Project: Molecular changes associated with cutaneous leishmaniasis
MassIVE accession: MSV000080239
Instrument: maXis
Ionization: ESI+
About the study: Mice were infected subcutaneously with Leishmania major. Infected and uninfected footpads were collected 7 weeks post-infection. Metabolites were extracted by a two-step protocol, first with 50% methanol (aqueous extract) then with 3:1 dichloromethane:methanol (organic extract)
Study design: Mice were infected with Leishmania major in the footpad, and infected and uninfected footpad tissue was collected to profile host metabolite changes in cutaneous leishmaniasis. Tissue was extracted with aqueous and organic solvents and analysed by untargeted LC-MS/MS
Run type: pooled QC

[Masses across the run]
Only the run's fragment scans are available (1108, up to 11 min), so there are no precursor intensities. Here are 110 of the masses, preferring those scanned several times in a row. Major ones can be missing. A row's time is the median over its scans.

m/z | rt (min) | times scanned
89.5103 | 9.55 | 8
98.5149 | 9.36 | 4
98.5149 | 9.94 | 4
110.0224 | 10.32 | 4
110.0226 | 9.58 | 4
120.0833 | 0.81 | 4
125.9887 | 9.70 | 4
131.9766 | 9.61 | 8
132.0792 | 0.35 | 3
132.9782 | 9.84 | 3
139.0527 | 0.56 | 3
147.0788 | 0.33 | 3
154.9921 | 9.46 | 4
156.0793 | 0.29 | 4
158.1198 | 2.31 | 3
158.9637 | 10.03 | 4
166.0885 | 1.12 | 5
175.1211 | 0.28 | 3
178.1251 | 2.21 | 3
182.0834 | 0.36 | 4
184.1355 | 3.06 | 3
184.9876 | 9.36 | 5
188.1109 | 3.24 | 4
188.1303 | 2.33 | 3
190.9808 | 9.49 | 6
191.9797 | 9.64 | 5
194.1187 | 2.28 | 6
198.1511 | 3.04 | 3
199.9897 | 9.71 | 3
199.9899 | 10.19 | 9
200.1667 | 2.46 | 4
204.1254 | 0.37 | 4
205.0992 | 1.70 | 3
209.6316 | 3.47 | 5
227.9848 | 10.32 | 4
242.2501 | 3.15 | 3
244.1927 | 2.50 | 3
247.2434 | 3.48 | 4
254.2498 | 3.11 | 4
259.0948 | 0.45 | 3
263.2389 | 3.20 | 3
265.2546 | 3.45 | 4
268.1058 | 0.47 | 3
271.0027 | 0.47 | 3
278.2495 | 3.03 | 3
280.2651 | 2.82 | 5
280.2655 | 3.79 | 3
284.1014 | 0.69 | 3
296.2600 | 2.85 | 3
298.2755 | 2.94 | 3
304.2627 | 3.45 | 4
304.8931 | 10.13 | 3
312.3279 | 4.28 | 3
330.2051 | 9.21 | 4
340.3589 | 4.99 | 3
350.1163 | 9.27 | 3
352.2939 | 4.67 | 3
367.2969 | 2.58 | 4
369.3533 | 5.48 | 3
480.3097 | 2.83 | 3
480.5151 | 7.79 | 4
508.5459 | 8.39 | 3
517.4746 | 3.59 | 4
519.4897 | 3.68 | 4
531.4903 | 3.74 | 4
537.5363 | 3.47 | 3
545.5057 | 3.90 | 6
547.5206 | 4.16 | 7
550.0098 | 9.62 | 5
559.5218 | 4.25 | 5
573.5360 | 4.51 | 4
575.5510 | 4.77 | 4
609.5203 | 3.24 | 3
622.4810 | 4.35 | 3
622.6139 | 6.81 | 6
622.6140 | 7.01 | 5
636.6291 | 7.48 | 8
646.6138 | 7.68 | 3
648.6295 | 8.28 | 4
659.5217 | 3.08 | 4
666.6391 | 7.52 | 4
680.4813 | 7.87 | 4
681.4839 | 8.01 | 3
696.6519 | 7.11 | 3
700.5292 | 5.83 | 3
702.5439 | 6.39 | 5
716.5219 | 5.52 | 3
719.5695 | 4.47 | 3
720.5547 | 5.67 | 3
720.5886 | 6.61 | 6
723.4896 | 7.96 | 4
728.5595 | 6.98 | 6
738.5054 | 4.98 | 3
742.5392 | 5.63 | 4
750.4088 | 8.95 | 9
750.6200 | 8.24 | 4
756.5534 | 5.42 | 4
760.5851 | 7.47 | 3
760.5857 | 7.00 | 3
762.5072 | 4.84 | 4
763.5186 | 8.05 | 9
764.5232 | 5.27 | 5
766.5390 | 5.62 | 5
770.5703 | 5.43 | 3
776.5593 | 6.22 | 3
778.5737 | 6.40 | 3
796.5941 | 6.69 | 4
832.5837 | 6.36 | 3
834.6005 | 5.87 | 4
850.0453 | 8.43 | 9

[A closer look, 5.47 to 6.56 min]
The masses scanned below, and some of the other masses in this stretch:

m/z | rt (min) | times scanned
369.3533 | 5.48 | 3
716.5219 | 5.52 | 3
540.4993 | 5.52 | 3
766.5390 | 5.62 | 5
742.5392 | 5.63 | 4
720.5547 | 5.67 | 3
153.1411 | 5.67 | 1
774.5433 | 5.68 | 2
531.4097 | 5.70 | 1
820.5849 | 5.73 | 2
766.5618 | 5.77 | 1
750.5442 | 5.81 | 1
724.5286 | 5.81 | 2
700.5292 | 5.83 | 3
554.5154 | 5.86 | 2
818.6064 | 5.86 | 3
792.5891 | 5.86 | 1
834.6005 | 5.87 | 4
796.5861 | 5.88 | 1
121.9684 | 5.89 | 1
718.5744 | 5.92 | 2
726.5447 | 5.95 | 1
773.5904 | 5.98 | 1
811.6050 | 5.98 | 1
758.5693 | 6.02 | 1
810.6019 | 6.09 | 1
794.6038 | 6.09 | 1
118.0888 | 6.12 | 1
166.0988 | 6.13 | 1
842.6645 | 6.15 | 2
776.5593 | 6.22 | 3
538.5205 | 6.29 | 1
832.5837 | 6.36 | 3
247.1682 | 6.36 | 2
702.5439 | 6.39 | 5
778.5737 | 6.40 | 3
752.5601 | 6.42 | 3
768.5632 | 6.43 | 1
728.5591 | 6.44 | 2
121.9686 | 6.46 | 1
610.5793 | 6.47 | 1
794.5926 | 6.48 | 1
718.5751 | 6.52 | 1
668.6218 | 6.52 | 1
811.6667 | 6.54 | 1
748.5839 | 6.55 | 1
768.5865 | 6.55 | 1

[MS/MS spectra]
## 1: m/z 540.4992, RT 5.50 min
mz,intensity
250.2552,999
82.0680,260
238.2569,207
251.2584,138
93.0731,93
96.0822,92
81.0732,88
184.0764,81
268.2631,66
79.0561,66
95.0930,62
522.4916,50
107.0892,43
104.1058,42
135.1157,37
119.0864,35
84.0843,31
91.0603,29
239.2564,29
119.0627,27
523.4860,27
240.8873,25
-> Ion formula C33H66NO4+; adduct and structure open. A better scan would help confirm this. (p = 0.97).
Peak assignments:
  96.0822: C6H10N+
  104.1058: C5H14NO+
  250.2552: C17H32N+
  268.2631: C17H34NO+
  522.4916: C33H64NO3+ (loss of H2O)

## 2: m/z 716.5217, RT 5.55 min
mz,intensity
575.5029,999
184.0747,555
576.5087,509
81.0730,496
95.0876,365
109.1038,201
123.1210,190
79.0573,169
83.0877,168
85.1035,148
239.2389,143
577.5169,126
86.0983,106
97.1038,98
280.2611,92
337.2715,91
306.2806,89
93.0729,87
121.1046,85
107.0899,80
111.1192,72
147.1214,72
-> Tentative composition C39H75NO8P+. A better scan would help confirm this. (p = 0.84).
Peak assignments:
  239.2389: C16H31O+
  306.2806: C20H36NO+
  337.2715: C21H37O3+
  575.5029: C37H67O4+
  576.5087: C33H71NO4P+

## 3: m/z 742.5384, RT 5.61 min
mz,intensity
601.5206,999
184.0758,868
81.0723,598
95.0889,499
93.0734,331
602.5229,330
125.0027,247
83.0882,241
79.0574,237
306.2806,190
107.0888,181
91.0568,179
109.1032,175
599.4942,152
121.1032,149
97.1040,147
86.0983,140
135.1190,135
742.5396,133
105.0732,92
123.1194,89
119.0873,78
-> Ion formula C41H77NO8P+; adduct and structure open. A better scan would help confirm this.

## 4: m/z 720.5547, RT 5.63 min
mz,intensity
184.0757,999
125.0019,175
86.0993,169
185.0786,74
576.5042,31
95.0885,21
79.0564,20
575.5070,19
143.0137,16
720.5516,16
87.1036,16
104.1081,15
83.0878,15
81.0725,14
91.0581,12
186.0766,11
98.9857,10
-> PC 31:0, C39H78NO8P, [M+H]+; phosphatidylcholine by its class-specific fragments. Sum composition; the individual chains are not resolved.
Peak assignments:
  184.0757: C12H10NO+
  720.5516: precursor

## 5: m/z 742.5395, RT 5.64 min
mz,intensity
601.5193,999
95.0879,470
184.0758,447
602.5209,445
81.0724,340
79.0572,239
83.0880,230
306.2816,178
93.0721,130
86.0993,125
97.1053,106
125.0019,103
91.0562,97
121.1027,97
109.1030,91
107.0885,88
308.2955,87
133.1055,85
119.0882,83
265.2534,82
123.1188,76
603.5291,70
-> Comes out with scan 4, and the two masses fit one molecule, C39H78NO8P, as [M+H]+ there and [M+Na]+ here. That would make the ion C39H78NNaO8P+.
Peak assignments:
  121.1027: C9H13+
  184.0758: C12H10NO+
  306.2816: C20H36NO+
  601.5193: C37H70NaO4+

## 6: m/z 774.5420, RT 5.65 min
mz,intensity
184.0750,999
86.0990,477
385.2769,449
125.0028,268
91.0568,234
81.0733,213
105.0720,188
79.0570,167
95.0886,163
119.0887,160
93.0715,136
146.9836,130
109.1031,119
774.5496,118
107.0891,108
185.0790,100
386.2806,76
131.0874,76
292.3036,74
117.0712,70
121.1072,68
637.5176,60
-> Ion formula C45H77NO7P+; adduct and structure open. A better scan would help confirm this. (p = 0.97).
Peak assignments:
  93.0715: C7H9+
  117.0712: C9H9+
  131.0874: C10H11+
  146.9836: C4H4O4P+
  774.5496: precursor

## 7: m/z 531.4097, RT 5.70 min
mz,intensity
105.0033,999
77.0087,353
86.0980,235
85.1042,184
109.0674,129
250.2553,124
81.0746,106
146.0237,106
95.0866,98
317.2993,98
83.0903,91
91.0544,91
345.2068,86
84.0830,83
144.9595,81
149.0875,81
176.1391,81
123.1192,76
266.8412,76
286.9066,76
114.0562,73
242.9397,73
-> No confident formula. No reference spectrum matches.

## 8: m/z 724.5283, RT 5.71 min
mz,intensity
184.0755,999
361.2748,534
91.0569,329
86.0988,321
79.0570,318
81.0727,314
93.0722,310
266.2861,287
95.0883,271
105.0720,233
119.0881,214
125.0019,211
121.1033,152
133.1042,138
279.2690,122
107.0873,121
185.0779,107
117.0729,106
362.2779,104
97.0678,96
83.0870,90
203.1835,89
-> Ion formula C41H75NO7P+; adduct and structure open. Much of the strong signal is not assigned to this ion.

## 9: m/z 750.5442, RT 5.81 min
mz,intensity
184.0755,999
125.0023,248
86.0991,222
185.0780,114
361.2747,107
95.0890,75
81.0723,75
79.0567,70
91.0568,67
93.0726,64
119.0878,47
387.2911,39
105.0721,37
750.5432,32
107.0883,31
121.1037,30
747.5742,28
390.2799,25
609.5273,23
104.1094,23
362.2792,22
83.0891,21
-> Tentative composition C43H77NO7P+. The call may need more than this one scan. (p = 0.52).
Peak assignments:
  184.0755: C12H10NO+
  361.2747: C23H37O3+
  750.5432: precursor

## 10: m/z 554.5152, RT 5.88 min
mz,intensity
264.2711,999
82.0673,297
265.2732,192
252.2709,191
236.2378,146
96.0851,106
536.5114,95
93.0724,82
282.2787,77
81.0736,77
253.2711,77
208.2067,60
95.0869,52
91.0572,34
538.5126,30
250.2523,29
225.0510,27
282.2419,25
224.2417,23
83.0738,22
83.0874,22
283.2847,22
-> Ion C34H68NO4+, likely [M+H]+ of C34H67NO4; structure open. (p = 0.90).
Peak assignments:
  95.0869: C7H11+
  208.2067: C14H26N+
  236.2378: C16H30N+
  252.2709: C17H34N+
  264.2711: C18H34N+
  282.2787: C18H36NO+

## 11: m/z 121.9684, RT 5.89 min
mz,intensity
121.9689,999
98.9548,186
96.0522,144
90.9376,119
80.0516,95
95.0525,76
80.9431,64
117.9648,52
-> Reads as inorganic or metal-containing ion. A better scan would help confirm this. (p = 0.77)

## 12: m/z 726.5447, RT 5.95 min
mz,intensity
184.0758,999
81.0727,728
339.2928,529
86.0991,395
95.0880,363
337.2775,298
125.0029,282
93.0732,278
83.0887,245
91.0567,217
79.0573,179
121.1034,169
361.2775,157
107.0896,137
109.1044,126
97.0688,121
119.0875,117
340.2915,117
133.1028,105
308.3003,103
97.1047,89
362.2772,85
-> Tentative composition C41H77NO7P+. A better scan would help confirm this. Much of the strong signal is not assigned to this ion.

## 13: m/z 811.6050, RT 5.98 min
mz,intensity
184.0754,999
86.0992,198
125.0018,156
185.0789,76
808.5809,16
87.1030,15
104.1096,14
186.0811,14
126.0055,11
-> Probably PC 38:4, C46H84NO8P, as [M+H]+. The selected precursor is its M+1 isotope peak. (p = 0.77)

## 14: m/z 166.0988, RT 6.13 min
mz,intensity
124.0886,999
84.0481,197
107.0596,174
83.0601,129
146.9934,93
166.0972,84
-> Tentative composition C8H12N3O+. A better scan would help confirm this.

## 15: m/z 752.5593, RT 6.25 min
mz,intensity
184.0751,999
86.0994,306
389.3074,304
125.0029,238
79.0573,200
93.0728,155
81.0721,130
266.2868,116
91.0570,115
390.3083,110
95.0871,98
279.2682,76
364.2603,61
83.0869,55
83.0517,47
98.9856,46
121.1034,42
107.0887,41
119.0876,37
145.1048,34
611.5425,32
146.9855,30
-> Ion C43H79NO7P+, likely [M+H]+ of C43H78NO7P; structure open. (p = 0.83). Class: Glycerophospholipids.
Peak assignments:
  83.0869: C6H11+
  95.0871: C7H11+
  98.9856: H4O4P+
  266.2868: C18H36N+
  279.2682: C19H35O+
  364.2603: C18H39NO4P+
  389.3074: C25H41O3+

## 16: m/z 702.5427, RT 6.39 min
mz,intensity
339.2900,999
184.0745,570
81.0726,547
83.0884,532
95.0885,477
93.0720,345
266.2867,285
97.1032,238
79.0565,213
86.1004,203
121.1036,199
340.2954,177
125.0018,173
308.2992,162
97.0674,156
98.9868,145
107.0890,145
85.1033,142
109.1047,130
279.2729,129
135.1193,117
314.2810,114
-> Ion formula C39H77NO7P+; adduct and structure open. A better scan would help confirm this. Much of the strong signal is not assigned to this ion.

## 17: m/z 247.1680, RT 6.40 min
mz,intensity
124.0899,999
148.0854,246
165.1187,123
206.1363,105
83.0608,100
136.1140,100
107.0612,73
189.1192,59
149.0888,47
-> Ion formula C12H19N6+; adduct and structure open. A better scan would help confirm this. Much of the strong signal is not assigned to this ion.

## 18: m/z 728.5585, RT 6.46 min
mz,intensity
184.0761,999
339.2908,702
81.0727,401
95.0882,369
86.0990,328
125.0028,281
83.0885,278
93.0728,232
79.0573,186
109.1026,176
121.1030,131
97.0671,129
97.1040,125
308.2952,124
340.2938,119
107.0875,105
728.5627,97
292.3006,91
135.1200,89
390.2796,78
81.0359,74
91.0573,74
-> Tentative composition C41H79NO7P+. A better scan would help confirm this. (p = 0.72).
Peak assignments:
  109.1026: C8H13+
  121.1030: C9H13+
  184.0761: C12H10NO+
  292.3006: C20H38N+
  308.2952: C20H38NO+
  339.2908: C21H39O3+
  728.5627: precursor

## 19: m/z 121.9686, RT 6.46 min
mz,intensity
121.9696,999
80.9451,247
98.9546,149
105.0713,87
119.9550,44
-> Likely iron adduct ion: FeC4H4N+. A better scan would help confirm this. (p = 0.94)

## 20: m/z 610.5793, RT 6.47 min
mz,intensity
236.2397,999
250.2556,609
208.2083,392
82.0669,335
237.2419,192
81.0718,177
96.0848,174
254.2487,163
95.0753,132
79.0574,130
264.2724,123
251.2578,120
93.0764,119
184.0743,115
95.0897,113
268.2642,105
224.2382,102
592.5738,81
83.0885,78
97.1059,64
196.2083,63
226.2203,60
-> Ion C38H76NO4+, likely [M+H]+ of C38H75NO4; structure open. (p = 0.95).
Peak assignments:
  82.0669: C5H8N+
  196.2083: C13H26N+
  208.2083: C14H26N+
  224.2382: C15H30N+
  236.2397: C16H30N+
  250.2556: C17H32N+
  254.2487: C16H32NO+
  268.2642: C17H34NO+

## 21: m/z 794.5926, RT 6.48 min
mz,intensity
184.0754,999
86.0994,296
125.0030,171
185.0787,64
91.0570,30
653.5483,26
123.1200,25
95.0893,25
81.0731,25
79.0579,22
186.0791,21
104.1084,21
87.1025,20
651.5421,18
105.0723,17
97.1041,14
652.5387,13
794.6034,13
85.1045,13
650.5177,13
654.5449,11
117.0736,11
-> Tentatively the lipid PC 34:0;O2 (C42H84NO10P, [M+H]+). (p = 0.61)

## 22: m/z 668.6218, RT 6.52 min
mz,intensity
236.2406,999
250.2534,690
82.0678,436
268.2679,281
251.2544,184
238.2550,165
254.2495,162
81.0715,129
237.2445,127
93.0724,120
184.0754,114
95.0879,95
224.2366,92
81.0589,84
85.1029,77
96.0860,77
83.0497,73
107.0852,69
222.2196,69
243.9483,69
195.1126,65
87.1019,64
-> No confident formula. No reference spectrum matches.

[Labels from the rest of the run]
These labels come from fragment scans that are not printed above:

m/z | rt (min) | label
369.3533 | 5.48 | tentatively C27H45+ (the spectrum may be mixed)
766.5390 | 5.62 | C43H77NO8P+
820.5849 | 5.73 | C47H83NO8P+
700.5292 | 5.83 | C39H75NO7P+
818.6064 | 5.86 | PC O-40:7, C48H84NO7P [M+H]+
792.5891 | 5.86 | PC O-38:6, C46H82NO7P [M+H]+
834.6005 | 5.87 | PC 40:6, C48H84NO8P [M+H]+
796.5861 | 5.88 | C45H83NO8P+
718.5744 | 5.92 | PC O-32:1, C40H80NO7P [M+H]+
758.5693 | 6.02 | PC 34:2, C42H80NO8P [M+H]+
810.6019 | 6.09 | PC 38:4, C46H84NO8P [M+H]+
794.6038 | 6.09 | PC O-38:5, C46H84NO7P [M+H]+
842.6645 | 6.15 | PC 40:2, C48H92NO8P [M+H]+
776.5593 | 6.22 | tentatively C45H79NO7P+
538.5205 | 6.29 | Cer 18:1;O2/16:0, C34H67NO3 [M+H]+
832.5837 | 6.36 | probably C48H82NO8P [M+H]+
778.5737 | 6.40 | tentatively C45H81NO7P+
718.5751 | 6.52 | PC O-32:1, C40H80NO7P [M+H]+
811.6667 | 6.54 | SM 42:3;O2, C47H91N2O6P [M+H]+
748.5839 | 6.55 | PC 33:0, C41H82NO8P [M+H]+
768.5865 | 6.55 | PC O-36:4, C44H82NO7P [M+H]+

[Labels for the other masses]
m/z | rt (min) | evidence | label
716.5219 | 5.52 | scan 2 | tentatively C39H75NO8P+
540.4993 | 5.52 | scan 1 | probably C33H66NO4+
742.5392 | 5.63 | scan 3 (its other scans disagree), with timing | probably C41H77NO8P+, though it may just be [M+Na]+ of the molecule that gives 720.5547 (PC 31:0)
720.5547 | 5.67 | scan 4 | PC 31:0, C39H78NO8P [M+H]+
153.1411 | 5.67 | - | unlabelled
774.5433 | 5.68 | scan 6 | probably C45H77NO7P+
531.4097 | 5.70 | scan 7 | unlabelled
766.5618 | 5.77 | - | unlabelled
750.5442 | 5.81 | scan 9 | tentatively C43H77NO7P+
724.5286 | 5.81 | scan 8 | probably C41H75NO7P+ (the spectrum may be mixed)
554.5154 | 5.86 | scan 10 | probably C34H67NO4 [M+H]+
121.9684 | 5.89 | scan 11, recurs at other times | probably an inorganic or metal-containing ion (perhaps background, or a peak's tail)
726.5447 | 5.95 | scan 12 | tentatively C41H77NO7P+ (the spectrum may be mixed)
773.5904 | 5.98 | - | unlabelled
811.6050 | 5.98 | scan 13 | perhaps an isotope peak of C46H85NO8P+
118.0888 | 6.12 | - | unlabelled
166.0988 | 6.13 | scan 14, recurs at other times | tentatively C8H12N3O+ (perhaps background, or a peak's tail)
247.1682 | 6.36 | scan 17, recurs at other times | probably C12H19N6+ (the spectrum may be mixed) (perhaps background, or a peak's tail)
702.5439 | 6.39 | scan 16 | probably C39H77NO7P+ (the spectrum may be mixed)
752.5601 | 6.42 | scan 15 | probably C43H78NO7P [M+H]+
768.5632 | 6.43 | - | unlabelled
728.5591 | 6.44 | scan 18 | tentatively C41H79NO7P+
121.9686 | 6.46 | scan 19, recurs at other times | probably an iron adduct ion (perhaps background, or a peak's tail)
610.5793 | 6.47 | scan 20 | probably C38H75NO4 [M+H]+
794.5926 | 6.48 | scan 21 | tentatively PC 34:0;O2, C42H84NO10P [M+H]+
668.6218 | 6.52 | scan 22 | unlabelled